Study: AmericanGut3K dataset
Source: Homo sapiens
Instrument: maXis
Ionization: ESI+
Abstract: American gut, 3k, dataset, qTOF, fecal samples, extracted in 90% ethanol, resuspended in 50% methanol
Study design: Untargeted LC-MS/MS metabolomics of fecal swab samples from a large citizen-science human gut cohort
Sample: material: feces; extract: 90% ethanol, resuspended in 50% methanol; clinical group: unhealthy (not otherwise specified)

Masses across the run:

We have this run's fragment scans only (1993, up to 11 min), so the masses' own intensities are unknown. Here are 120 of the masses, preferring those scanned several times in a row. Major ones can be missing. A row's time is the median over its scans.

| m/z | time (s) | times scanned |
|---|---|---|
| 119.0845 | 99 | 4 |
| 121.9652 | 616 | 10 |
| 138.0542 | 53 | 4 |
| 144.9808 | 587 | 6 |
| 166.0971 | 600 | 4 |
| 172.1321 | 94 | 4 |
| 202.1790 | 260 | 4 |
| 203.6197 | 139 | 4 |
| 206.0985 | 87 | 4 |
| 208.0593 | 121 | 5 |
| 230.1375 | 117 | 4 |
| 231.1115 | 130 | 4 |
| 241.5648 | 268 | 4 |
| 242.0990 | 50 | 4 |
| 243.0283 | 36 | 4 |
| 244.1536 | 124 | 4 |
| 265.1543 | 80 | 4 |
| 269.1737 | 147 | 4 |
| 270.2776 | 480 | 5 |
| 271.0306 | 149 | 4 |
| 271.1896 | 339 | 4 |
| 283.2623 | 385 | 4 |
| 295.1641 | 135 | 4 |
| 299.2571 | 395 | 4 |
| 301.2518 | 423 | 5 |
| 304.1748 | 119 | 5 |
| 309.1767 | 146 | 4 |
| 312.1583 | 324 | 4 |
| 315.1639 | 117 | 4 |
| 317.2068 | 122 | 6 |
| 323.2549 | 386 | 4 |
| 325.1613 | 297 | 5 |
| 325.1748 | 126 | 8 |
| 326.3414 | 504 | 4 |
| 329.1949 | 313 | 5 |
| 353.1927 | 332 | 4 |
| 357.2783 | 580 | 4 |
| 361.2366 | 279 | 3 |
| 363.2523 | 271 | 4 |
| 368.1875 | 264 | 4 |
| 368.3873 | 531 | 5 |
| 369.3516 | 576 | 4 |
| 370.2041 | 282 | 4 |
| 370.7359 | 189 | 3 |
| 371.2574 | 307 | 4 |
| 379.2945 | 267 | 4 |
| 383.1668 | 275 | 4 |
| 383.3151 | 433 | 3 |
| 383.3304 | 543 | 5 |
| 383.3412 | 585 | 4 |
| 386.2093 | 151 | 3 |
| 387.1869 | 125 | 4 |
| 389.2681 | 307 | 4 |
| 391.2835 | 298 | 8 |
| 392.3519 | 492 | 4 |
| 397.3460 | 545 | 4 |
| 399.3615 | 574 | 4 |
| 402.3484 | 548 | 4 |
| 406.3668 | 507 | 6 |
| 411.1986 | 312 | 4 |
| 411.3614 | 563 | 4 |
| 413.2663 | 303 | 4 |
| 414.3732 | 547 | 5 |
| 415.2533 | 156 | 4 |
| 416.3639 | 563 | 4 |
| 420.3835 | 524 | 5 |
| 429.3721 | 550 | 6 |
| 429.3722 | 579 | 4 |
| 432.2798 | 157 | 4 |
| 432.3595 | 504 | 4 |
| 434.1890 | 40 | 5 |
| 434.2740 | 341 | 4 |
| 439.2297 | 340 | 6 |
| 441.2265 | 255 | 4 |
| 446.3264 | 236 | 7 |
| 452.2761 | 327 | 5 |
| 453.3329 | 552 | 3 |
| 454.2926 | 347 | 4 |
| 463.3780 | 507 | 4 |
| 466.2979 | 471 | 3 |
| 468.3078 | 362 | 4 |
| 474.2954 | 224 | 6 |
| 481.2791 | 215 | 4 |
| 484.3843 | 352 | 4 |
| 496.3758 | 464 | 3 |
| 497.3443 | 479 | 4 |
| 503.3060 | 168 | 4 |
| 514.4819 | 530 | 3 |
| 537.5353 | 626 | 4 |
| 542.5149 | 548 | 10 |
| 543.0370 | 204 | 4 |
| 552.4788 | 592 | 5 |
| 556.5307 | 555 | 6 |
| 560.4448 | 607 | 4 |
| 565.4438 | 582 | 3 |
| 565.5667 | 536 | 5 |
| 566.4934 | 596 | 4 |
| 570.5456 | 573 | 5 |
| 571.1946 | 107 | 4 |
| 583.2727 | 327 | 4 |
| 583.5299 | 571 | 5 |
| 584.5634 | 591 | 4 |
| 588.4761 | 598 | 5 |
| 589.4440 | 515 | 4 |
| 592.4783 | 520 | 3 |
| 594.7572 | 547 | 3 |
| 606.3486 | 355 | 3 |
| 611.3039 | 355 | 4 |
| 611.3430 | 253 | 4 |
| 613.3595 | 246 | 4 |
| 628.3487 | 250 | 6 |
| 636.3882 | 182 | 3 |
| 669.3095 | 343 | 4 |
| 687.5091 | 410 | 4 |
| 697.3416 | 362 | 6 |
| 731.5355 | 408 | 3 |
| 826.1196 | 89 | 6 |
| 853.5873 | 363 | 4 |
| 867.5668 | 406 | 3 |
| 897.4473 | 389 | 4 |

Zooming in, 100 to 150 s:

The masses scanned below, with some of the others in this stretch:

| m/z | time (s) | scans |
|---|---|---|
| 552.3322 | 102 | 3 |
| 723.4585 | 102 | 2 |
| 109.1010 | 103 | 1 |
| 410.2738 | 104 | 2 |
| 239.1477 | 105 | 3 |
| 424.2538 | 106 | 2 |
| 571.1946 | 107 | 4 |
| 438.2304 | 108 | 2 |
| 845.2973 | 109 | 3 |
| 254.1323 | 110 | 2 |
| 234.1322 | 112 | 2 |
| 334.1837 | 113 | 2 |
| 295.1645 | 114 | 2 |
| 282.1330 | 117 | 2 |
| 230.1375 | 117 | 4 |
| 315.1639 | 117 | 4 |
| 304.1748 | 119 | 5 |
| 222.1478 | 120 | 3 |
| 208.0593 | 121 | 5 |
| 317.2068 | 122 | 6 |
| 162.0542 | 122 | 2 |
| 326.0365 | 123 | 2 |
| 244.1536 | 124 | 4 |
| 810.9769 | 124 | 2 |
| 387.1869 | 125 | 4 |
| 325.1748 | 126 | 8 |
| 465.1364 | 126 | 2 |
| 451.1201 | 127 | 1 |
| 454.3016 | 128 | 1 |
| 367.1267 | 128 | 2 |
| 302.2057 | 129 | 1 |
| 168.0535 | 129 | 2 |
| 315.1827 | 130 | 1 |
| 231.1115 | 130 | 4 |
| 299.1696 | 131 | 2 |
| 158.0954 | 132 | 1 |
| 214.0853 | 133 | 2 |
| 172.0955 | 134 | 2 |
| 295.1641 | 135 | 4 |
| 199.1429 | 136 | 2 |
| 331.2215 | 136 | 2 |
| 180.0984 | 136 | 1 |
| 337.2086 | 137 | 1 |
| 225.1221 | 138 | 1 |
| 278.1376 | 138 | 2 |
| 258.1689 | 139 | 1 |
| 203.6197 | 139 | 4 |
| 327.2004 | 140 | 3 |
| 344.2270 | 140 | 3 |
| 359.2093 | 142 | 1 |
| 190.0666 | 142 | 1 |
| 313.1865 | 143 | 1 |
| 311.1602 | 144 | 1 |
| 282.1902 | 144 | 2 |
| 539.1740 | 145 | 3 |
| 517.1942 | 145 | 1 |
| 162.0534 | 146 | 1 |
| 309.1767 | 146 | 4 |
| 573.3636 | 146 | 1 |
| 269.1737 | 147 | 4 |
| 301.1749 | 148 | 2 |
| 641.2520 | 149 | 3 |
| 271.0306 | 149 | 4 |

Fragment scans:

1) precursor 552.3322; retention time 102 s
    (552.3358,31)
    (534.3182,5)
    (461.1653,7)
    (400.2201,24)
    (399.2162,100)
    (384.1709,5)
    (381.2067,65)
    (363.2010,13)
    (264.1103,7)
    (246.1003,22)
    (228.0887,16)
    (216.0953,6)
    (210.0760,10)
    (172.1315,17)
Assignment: Ion formula probably C34H42N5O2+. (p = 0.58)

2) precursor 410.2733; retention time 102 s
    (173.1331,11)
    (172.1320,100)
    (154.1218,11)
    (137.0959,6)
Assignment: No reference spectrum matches. Candidate ion formulas, none certain: C19H40NO8+ 0.59. By mass alone: 137.0959 C9H13O+.

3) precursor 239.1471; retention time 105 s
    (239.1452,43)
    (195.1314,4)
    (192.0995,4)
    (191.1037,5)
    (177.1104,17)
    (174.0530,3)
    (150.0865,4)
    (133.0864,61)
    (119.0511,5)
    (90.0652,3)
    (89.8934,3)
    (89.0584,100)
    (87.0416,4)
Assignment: [M+H]+ of C10H22O6, probably pentaethylene glycol, OCCOCCOCCOCCOCCO. (p = 0.86). Likely class: Organooxygen compounds. A better scan would help confirm this.
Candidates for C10H22O6 [M+H]+, with the chance of each:
pentaethylene glycol, OCCOCCOCCOCCOCCO: 86%
other: 14%

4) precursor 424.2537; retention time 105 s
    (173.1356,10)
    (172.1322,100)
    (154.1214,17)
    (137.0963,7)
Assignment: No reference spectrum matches. Candidate ion formulas, none certain: C19H38NO9+ 0.58; C23H38NO4S+ 0.17. By mass alone: 137.0963 C9H13O+.

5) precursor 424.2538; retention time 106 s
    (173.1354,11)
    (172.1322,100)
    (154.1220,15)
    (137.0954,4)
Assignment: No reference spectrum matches. Candidate ion formulas, none certain: C19H38NO9+ 0.51; C20H42NO4S2+ 0.10. Under C19H38NO9+: assigned ions: 172.1322 C9H18NO2+, 154.1220 C9H16NO+, 137.0954 C9H13O+.

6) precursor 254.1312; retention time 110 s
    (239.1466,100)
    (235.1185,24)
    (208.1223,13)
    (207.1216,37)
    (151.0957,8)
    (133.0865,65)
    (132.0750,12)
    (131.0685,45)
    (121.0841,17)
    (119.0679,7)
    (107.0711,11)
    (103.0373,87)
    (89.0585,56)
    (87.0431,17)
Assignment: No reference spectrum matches. No formula scored well. By mass alone: 121.0841 C5H13O3+, 103.0373 C4H7O3+.

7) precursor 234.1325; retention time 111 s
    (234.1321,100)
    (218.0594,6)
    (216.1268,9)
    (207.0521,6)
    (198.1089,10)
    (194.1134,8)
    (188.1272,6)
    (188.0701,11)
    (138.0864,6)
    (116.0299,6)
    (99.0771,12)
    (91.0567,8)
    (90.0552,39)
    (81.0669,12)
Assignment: Likely formula C10H19NO5 ([M+H]+, ion C10H20NO5+).

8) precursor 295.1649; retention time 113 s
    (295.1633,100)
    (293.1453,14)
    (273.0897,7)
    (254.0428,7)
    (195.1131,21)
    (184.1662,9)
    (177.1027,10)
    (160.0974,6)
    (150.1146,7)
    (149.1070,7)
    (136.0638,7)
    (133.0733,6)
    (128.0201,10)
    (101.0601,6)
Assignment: Ion formula probably C15H23N2O4+. A better scan would help confirm this.

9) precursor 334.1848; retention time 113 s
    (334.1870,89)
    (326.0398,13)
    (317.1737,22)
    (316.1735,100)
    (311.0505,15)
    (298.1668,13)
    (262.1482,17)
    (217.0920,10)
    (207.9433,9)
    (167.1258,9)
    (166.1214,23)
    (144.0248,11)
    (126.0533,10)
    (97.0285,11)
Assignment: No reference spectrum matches. Candidate ion formulas, none certain: C15H28NO7+ 0.77. If right, neutral C15H27NO7, [M+H]+. Mass differences fit H2O to 316.1735. By mass alone: 97.0285 C5H5O2+.

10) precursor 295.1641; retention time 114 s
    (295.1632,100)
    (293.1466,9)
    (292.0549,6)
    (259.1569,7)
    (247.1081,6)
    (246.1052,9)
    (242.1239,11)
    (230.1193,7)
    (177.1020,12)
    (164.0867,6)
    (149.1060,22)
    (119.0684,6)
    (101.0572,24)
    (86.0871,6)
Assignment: Ion formula probably C15H23N2O4+. A better scan would help confirm this.

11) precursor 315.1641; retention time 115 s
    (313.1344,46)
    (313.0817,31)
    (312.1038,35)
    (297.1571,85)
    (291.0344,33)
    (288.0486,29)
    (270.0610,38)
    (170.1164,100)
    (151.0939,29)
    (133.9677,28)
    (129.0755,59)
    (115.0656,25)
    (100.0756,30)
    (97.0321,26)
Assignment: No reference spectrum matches. No formula scored well. By mass alone: 100.0756 C5H10NO+.

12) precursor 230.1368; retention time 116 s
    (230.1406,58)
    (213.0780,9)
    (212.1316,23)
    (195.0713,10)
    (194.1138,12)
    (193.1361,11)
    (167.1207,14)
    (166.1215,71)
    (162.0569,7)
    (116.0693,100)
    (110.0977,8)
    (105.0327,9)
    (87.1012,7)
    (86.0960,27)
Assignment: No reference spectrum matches. Candidate ion formulas, none certain: C11H20NO4+ 0.08. By mass alone: 116.0693 C5H10NO2+, 86.0960 C5H12N+. Possible markers: 86.0960 (leucine or isoleucine immonium).

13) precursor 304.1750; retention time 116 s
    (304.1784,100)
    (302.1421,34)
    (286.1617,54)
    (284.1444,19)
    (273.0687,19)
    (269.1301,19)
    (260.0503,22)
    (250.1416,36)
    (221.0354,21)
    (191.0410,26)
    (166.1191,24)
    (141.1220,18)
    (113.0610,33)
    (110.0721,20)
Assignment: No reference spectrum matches. No formula scored well. Mass differences fit H2O to 286.1617, 3 H2O to 250.1416.

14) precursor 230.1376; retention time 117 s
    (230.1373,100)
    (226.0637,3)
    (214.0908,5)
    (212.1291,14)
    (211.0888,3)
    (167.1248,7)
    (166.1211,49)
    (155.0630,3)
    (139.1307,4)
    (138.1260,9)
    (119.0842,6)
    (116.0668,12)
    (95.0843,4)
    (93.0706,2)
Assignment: The ion is C11H20NO4+. A better scan would help confirm this. (p = 0.96)

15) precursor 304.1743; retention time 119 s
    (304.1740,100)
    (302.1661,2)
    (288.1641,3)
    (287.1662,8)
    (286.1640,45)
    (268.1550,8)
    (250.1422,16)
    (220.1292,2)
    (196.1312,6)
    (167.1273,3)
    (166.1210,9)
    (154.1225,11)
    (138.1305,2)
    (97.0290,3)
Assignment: Likely formula C14H25NO6 ([M+H]+, ion C14H26NO6+). (p = 0.95).
Candidates for C14H25NO6 [M+H]+, with the chance of each:
O=C(O)CC1(CNCC2(O)OCC(O)C2O)CCCCC1 (in silico): 14%
CC(C)CC1CC(=O)N(CC2(O)OCC(O)C(O)C2O)C1: 3%
other: 83%

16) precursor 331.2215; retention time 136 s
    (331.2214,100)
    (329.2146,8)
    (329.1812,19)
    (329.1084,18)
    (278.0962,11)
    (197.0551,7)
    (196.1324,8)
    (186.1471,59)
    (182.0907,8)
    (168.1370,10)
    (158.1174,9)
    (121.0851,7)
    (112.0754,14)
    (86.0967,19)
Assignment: Likely formula C16H30N2O5 ([M+H]+, ion C16H31N2O5+). A better scan would help confirm this. (p = 0.90)

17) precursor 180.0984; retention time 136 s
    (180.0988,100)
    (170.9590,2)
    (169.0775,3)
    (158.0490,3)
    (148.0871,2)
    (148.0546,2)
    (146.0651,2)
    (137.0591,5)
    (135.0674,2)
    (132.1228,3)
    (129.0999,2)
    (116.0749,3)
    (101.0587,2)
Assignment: Ion formula probably C8H15NNaO2+. A better scan would help confirm this.

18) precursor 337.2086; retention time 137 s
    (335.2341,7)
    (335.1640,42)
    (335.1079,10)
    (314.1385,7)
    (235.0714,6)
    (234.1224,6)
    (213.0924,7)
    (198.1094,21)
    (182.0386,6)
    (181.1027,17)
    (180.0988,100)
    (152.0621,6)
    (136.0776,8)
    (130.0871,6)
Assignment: Ion formula probably C16H30N2NaO4+. (p = 0.55)

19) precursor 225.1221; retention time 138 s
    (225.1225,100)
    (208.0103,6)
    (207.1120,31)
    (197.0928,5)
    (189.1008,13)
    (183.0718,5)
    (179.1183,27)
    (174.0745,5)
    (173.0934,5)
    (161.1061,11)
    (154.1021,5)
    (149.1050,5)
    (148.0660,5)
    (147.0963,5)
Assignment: Likely formula C11H16N2O3 ([M+H]+, ion C11H17N2O3+).

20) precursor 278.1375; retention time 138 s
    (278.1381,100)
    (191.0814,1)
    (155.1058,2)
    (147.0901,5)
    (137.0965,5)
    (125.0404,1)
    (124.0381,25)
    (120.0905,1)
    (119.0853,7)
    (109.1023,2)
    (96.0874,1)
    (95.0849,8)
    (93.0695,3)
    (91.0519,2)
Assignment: Likely formula C15H19NO4 ([M+H]+, ion C15H20NO4+). A better scan would help confirm this. (p = 0.76)

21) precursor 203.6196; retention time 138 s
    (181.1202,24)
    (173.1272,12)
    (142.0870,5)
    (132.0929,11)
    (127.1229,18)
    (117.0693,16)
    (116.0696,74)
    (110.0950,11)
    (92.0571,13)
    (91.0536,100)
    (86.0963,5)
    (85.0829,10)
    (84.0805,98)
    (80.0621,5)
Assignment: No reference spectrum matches. No formula scored well.

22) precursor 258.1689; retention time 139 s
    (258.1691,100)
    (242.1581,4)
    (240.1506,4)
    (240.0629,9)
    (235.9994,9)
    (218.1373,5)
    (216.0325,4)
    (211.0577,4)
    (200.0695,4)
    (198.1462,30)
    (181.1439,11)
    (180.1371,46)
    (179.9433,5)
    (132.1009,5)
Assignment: Likely formula C13H23NO4 ([M+H]+, ion C13H24NO4+). (p = 0.73)

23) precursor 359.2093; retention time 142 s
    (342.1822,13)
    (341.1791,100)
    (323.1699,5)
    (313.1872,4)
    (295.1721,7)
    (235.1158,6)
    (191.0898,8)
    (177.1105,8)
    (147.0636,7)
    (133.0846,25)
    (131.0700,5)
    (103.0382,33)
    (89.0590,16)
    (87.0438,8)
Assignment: Probably not a sample metabolite as such: magnesium adduct ion, MgC17H35O4S+. (p = 0.81)

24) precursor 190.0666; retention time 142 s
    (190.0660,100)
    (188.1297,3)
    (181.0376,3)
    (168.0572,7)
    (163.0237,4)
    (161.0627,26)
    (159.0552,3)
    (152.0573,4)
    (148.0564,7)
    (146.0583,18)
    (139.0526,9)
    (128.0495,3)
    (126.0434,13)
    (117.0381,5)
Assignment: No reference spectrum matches. No formula scored well. Mass differences fit C2H2O to 148.0564. By mass alone: 128.0495 C9H6N+.

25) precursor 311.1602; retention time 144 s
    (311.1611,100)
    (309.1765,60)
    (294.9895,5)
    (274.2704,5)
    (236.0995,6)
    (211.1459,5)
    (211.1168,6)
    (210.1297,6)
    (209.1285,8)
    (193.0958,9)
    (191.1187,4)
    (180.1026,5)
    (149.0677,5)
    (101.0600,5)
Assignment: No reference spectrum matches. No formula scored well. By mass alone: 101.0600 C5H9O2+.

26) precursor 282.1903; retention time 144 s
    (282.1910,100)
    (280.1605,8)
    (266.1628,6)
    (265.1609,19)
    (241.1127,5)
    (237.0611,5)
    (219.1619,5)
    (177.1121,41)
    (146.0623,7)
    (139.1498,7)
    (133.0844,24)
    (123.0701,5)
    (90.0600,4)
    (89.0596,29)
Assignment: Fragments: 177.1121 C8H17O4+, 133.0844 C6H13O3+, 89.0596 C4H9O2+. Ion formula probably C12H28NO6+.

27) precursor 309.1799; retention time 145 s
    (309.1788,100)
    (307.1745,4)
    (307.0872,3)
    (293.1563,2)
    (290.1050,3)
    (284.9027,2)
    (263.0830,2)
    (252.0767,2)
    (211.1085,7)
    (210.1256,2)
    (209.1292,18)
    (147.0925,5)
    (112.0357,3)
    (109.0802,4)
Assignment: Ion formula probably C16H25N2O4+. A better scan would help confirm this.

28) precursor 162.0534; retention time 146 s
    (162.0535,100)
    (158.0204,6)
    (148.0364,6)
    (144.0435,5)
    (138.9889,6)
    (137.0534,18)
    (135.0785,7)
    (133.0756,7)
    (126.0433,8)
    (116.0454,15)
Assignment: Ion formula probably C9H8NO2+. A better scan would help confirm this.

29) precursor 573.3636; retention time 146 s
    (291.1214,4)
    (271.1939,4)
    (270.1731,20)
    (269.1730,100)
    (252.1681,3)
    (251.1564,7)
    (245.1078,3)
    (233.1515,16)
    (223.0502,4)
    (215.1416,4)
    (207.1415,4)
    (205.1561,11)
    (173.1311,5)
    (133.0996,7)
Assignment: The ion is C30H53O10+. A better scan would help confirm this. (p = 0.93)

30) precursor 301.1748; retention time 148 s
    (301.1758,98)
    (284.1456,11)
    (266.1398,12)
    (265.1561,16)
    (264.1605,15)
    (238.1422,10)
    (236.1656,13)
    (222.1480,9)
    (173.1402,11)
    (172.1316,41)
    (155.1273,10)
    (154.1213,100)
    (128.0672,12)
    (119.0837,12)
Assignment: Likely formula C14H24N2O5 ([M+H]+, ion C14H25N2O5+). (p = 0.87). Likely class: Carboxylic acids and derivatives. A better scan would help confirm this.
Candidates for C14H24N2O5 [M+H]+, with the chance of each:
NC(CCC(=O)NCC1(CC(=O)O)CCCCC1)C(=O)O (in silico): 18%
other: 82%

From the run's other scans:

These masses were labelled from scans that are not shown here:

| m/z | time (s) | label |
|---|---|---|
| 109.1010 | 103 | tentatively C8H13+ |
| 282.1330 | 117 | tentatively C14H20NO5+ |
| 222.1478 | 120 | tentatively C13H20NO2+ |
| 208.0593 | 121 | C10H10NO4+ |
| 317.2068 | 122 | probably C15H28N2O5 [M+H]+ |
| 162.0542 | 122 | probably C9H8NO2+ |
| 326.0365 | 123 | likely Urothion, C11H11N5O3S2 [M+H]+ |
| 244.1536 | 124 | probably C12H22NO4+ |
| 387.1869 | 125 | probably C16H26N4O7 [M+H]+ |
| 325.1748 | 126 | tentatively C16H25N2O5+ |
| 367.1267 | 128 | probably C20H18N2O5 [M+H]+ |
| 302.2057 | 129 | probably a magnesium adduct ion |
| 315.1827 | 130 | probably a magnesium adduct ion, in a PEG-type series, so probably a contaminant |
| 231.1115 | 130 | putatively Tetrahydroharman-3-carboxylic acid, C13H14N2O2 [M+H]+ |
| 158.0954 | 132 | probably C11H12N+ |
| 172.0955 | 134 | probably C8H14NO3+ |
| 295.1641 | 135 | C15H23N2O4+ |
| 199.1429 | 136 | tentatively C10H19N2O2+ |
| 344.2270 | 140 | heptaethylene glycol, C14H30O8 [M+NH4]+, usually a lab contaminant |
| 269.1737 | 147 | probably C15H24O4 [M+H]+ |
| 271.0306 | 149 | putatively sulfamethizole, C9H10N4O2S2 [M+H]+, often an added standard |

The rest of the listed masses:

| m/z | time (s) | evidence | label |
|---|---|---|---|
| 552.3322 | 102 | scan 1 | tentatively C34H42N5O2+ |
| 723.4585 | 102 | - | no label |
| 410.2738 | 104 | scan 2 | no label |
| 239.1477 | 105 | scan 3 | likely pentaethylene glycol, C10H22O6 [M+H]+, usually a lab contaminant |
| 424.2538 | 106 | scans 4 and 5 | no label |
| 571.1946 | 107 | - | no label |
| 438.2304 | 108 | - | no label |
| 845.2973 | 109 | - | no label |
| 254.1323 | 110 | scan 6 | no label |
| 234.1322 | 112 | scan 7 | probably C10H19NO5 [M+H]+ |
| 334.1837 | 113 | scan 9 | no label |
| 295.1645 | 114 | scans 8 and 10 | tentatively C15H23N2O4+ |
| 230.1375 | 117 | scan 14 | probably C11H20NO4+ |
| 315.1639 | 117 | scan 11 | no label |
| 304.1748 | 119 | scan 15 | probably C14H25NO6 [M+H]+ |
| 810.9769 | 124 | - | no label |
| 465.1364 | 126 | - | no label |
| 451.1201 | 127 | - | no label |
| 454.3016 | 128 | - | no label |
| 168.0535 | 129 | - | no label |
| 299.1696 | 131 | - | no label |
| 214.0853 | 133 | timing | probably [M+H-NH3]+ of the molecule that gives 231.1115 (putatively Tetrahydroharman-3-carboxylic acid) |
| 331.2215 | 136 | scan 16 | probably C16H30N2O5 [M+H]+ |
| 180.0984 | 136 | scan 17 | tentatively C8H15NNaO2+ |
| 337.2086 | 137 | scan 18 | tentatively C16H30N2NaO4+ |
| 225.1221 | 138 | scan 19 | probably C11H16N2O3 [M+H]+ |
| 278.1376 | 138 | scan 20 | probably C15H19NO4 [M+H]+ |
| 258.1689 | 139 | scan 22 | probably C13H23NO4 [M+H]+ |
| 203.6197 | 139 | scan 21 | no label |
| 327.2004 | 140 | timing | probably [M+H]+ of the molecule that gives 344.2270 (heptaethylene glycol), usually a lab contaminant |
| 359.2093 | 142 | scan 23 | probably a magnesium adduct ion, in a PEG-type series, so probably a contaminant |
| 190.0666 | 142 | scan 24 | no label |
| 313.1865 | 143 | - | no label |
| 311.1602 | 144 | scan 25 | no label |
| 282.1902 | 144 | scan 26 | tentatively C12H28NO6+ |
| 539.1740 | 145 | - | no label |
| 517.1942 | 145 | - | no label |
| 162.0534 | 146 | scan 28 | tentatively C9H8NO2+ |
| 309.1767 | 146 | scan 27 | tentatively C16H25N2O4+ |
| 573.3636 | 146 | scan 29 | probably C30H53O10+ |
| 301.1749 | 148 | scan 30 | probably C14H24N2O5 [M+H]+ |
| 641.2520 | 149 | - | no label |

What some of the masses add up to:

- At 130 s, 2 masses probably come from one molecule, putatively Tetrahydroharman-3-carboxylic acid (C13H14N2O2): 231.1115 [M+H]+ and 214.0853 [M+H-NH3]+.
- At 140 s, 2 masses probably come from one molecule, heptaethylene glycol (C14H30O8), usually a lab contaminant: 344.2270 [M+NH4]+ and 327.2004 [M+H]+.